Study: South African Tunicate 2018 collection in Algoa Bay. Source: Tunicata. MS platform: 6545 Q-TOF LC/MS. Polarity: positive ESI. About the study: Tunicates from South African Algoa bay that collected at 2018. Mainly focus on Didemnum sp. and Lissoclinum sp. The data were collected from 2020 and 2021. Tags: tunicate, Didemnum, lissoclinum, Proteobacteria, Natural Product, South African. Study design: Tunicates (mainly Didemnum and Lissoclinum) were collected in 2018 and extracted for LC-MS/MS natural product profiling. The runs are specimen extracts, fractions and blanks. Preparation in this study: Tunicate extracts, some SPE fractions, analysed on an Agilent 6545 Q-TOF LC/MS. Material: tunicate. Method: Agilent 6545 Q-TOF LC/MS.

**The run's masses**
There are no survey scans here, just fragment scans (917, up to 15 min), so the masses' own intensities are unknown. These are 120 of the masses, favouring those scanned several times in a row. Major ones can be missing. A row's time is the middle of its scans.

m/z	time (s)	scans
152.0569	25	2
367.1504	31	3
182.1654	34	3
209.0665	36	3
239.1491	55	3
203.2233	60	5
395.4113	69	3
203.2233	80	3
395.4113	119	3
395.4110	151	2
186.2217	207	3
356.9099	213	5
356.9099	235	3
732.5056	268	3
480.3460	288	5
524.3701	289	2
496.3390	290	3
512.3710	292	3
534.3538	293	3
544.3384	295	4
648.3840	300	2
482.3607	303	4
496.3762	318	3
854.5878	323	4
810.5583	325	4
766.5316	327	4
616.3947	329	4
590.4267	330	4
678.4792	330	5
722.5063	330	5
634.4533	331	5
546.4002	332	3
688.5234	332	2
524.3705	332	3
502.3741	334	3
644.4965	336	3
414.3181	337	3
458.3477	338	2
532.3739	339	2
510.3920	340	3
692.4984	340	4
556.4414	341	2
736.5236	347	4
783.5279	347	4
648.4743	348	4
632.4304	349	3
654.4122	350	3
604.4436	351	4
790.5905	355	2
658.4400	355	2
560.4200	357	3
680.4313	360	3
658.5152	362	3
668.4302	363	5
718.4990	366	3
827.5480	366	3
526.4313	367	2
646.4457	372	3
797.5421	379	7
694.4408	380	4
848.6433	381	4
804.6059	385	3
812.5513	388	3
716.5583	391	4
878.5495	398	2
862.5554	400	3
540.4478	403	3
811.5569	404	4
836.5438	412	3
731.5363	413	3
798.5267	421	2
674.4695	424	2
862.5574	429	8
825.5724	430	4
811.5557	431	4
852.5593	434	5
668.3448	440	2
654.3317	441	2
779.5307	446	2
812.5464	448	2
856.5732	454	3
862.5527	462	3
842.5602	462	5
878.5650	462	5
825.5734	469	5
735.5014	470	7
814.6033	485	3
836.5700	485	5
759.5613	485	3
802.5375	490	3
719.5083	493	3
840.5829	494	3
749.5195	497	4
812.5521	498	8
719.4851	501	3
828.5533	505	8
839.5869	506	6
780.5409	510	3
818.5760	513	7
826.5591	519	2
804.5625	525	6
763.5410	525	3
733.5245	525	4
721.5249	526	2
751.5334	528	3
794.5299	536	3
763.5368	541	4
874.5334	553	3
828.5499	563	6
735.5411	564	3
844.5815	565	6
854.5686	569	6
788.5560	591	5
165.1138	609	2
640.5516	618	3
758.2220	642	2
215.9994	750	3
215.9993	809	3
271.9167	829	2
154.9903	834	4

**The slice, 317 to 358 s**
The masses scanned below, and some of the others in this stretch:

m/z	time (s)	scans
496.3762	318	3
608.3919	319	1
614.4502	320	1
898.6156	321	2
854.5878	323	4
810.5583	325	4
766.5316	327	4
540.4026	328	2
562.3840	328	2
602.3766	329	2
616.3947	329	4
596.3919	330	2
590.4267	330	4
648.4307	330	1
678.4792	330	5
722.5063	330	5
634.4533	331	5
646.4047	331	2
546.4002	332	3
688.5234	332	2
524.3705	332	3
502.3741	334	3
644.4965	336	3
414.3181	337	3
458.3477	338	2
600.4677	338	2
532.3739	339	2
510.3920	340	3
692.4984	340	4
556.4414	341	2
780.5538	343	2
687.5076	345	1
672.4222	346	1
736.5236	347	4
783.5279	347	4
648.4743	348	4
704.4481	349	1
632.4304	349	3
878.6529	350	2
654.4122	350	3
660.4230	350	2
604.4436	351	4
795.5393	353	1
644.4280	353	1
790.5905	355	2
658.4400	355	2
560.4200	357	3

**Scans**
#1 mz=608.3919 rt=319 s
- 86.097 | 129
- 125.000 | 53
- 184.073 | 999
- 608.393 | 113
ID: Tentatively the lipid PC 22:1;O (C30H58NO9P, [M+H]+).
Peak assignments: m/z 608.393 precursor | m/z 125.000 C2H6O4P+ | m/z 86.097 C5H12N+

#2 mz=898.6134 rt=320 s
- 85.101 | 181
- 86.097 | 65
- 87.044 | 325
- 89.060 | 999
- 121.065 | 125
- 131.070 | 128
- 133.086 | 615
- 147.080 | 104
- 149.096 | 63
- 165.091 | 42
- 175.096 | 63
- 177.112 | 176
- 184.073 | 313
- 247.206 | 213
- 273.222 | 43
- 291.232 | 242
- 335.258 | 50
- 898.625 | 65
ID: Fragments with one fitting formula: 133.086 C6H13O3+, 131.070 C6H11O3+, 121.065 C8H9O+, 89.060 C4H9O2+, 87.044 C4H7O2+, 86.097 C5H12N+, 85.101 C6H13+. Formula: undetermined. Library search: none.

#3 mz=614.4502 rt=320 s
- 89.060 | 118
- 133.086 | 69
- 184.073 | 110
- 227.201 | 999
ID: Fragments with one fitting formula: 89.060 C4H9O2+. Tentative formulas, best first: C36H60N3O5+ 0.10; C30H64NO11+ 0.09. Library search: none.

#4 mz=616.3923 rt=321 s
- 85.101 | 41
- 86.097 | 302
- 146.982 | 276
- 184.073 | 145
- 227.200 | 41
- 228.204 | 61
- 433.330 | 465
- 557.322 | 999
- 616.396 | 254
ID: Ion C30H60NNaO8P+, likely [M+Na]+ of C30H60NO8P; structure open. Class: Glycerophospholipids.
Peak assignments: m/z 616.396 precursor | m/z 557.322 C27H51NaO8P+ loss of C3H9N | m/z 227.200 C14H27O2+ | m/z 146.982 C2H5NaO4P+ | m/z 86.097 C5H12N+ | m/z 85.101 C6H13+

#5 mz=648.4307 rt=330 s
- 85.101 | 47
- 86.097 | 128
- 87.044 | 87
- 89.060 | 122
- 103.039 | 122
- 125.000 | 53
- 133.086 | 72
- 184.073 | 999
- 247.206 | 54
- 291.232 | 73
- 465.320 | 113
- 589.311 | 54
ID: Fragments with one fitting formula: 103.039 C4H7O3+, 89.060 C4H9O2+, 87.044 C4H7O2+, 86.097 C5H12N+. Tentative formulas, best first: C37H62NO6S+ 0.09. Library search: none.

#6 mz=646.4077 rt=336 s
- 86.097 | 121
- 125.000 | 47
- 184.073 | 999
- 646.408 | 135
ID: Best ion formula, uncertain: C33H61NO9P+.
Peak assignments: m/z 646.408 precursor | m/z 125.000 C2H6O4P+ | m/z 86.097 C5H12N+

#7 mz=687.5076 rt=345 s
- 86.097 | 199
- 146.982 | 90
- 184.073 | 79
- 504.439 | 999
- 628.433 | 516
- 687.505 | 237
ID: Precursor loses C3H9N to 628.433. Fragments with one fitting formula: 86.097 C5H12N+. Formula: undetermined. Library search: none.

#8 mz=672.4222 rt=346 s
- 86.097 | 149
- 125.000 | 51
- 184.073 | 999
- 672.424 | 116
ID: Best ion formula, uncertain: C33H64NNaO9P+.
Peak assignments: m/z 672.424 precursor | m/z 86.097 C5H12N+

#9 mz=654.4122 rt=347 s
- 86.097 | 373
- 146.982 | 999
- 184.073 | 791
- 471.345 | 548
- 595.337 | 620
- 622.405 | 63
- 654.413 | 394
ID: Best ion formula, uncertain: C33H62NNaO8P+.
Peak assignments: m/z 654.413 precursor | m/z 595.337 C30H53NaO8P+ loss of C3H9N | m/z 146.982 C2H5NaO4P+ | m/z 86.097 C5H12N+

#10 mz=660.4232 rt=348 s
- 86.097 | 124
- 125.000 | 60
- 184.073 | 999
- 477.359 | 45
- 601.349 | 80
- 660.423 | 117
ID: Tentatively the lipid PC 26:3;O (C34H62NO9P, [M+H]+). This ion alone may not settle the call.
Peak assignments: m/z 660.423 precursor | m/z 601.349 C31H54O9P+ loss of C3H9N | m/z 477.359 C29H49O5+ | m/z 125.000 C2H6O4P+ | m/z 86.097 C5H12N+

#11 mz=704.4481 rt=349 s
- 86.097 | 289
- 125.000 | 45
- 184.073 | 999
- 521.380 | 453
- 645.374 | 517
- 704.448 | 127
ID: Precursor loses C3H9N to 645.374. Fragments with one fitting formula: 86.097 C5H12N+. Tentative formulas, best first: C36H67NO10P+ 0.12; C38H62N3O9+ 0.09. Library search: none.

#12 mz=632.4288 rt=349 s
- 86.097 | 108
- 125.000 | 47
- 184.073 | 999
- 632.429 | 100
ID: Best ion formula, uncertain: C33H63NO8P+.
Peak assignments: m/z 632.429 precursor | m/z 125.000 C2H6O4P+ | m/z 86.097 C5H12N+

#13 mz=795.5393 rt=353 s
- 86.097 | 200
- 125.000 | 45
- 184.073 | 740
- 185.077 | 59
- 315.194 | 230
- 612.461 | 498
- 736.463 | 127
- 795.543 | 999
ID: Precursor loses C3H9N to 736.463. Fragments with one fitting formula: 86.097 C5H12N+. Formula: undetermined. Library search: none.

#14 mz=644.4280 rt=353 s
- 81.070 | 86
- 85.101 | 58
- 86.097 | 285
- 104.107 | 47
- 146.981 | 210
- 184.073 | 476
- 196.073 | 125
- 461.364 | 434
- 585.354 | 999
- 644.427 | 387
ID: Likely the lipid PC 24:0 (C32H64NO8P, [M+Na]+).
Peak assignments: m/z 644.427 precursor | m/z 585.354 C29H55NaO8P+ loss of C3H9N | m/z 461.364 C29H49O4+ | m/z 146.981 C2H5NaO4P+ | m/z 104.107 C5H14NO+ | m/z 86.097 C5H12N+ | m/z 85.101 C6H13+ | m/z 81.070 C6H9+

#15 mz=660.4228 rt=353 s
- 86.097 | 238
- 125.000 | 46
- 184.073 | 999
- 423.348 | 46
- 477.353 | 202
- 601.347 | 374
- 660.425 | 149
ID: Tentatively the lipid PC 26:3;O (C34H62NO9P, [M+H]+). This ion alone may not settle the call.
Peak assignments: m/z 660.425 precursor | m/z 423.348 C26H47O4+ | m/z 125.000 C2H6O4P+ | m/z 86.097 C5H12N+

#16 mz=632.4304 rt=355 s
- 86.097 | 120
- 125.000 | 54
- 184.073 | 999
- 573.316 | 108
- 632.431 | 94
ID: Best ion formula, uncertain: C33H63NO8P+.
Peak assignments: m/z 632.431 precursor | m/z 125.000 C2H6O4P+ | m/z 86.097 C5H12N+

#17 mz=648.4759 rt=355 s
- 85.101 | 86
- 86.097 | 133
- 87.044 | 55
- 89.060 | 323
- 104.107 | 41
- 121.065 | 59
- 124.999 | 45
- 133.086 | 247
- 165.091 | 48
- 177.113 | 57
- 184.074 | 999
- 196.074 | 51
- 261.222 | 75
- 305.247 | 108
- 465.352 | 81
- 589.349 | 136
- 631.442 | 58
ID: Fragments with one fitting formula: 133.086 C6H13O3+, 121.065 C8H9O+, 89.060 C4H9O2+, 87.044 C4H7O2+, 86.097 C5H12N+, 85.101 C6H13+. Formula: undetermined. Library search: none.

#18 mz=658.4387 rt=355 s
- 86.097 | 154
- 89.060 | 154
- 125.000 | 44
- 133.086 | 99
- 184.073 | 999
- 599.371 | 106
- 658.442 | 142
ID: Composition C33H66NNaO8P+; not identified further. Class: Glycerophospholipids. This scan alone may not settle the call.
Peak assignments: m/z 658.442 precursor | m/z 599.371 C30H57NaO8P+ loss of C3H9N | m/z 86.097 C5H12N+

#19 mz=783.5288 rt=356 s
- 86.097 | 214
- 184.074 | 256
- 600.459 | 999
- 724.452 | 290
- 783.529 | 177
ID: Tentatively the lipid SM 35:3;O5 (C40H77N2O9P, [M+Na]+).
Peak assignments: m/z 783.529 precursor | m/z 724.452 C37H68NNaO9P+ loss of C3H9N | m/z 86.097 C5H12N+

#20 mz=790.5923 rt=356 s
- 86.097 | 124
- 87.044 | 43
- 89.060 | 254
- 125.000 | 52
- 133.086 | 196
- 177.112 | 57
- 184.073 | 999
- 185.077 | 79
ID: Fragments with one fitting formula: 133.086 C6H13O3+, 89.060 C4H9O2+, 86.097 C5H12N+. Formula: undetermined. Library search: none.

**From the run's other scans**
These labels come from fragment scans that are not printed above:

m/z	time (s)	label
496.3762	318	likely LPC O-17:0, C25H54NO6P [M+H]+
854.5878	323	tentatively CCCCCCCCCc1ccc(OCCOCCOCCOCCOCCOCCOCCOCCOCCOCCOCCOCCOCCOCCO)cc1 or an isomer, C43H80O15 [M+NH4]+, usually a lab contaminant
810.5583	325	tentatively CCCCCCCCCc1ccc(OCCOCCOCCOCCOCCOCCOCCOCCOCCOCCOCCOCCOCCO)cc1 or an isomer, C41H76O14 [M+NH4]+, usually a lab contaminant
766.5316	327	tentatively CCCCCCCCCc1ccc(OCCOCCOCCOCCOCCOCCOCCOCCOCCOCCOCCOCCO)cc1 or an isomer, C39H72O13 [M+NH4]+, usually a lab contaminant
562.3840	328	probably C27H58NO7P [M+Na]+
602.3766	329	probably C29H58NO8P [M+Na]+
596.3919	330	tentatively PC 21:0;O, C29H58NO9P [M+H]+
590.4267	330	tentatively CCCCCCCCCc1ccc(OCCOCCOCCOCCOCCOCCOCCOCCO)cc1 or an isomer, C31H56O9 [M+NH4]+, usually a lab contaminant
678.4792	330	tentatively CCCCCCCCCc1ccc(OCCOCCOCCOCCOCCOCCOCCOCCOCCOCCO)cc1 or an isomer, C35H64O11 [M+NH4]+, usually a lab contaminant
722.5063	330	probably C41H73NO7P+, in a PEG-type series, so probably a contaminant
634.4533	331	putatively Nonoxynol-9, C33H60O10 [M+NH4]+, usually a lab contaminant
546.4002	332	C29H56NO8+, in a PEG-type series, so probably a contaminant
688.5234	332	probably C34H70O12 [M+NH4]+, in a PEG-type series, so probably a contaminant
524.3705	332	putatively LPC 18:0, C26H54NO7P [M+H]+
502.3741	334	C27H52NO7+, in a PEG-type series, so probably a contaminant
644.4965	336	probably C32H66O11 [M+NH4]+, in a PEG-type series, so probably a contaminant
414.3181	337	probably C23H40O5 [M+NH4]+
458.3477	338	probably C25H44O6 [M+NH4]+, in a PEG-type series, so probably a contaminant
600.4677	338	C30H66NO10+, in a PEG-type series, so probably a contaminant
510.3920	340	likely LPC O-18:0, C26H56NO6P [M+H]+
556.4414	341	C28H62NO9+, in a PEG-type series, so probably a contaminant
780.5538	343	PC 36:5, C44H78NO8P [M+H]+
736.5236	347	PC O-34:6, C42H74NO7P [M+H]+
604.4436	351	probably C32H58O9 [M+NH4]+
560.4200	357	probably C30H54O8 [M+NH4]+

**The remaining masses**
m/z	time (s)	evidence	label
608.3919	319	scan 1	tentatively PC 22:1;O, C30H58NO9P [M+H]+
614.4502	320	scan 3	unassigned
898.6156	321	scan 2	unassigned
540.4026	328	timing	probably [M+H]+ of the molecule that gives 562.3840 (C27H58NO7P)
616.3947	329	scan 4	probably C30H60NO8P [M+Na]+
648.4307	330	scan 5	unassigned
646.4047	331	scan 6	tentatively C33H61NO9P+
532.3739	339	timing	probably [M+Na]+ of the molecule that gives 510.3920 (likely LPC O-18:0)
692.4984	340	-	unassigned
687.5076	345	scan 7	unassigned
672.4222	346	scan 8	tentatively C33H64NNaO9P+
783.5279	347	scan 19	tentatively SM 35:3;O5, C40H77N2O9P [M+Na]+
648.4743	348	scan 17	unassigned
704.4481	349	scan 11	unassigned
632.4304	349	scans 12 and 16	tentatively C33H63NO8P+
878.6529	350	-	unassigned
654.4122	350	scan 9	tentatively C33H62NNaO8P+
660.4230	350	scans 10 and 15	tentatively PC 26:3;O, C34H62NO9P [M+H]+
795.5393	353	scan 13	unassigned
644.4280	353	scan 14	likely PC 24:0, C32H64NO8P [M+Na]+
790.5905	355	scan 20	unassigned
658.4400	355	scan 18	probably C33H66NNaO8P+

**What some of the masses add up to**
- At 328 s, 2 masses probably come from one molecule, C27H58NO7P: 562.3840 [M+Na]+ and 540.4026 [M+H]+.
- At 340 s, 2 masses probably come from one molecule, likely LPC O-18:0 (C26H56NO6P): 510.3920 [M+H]+ and 532.3739 [M+Na]+.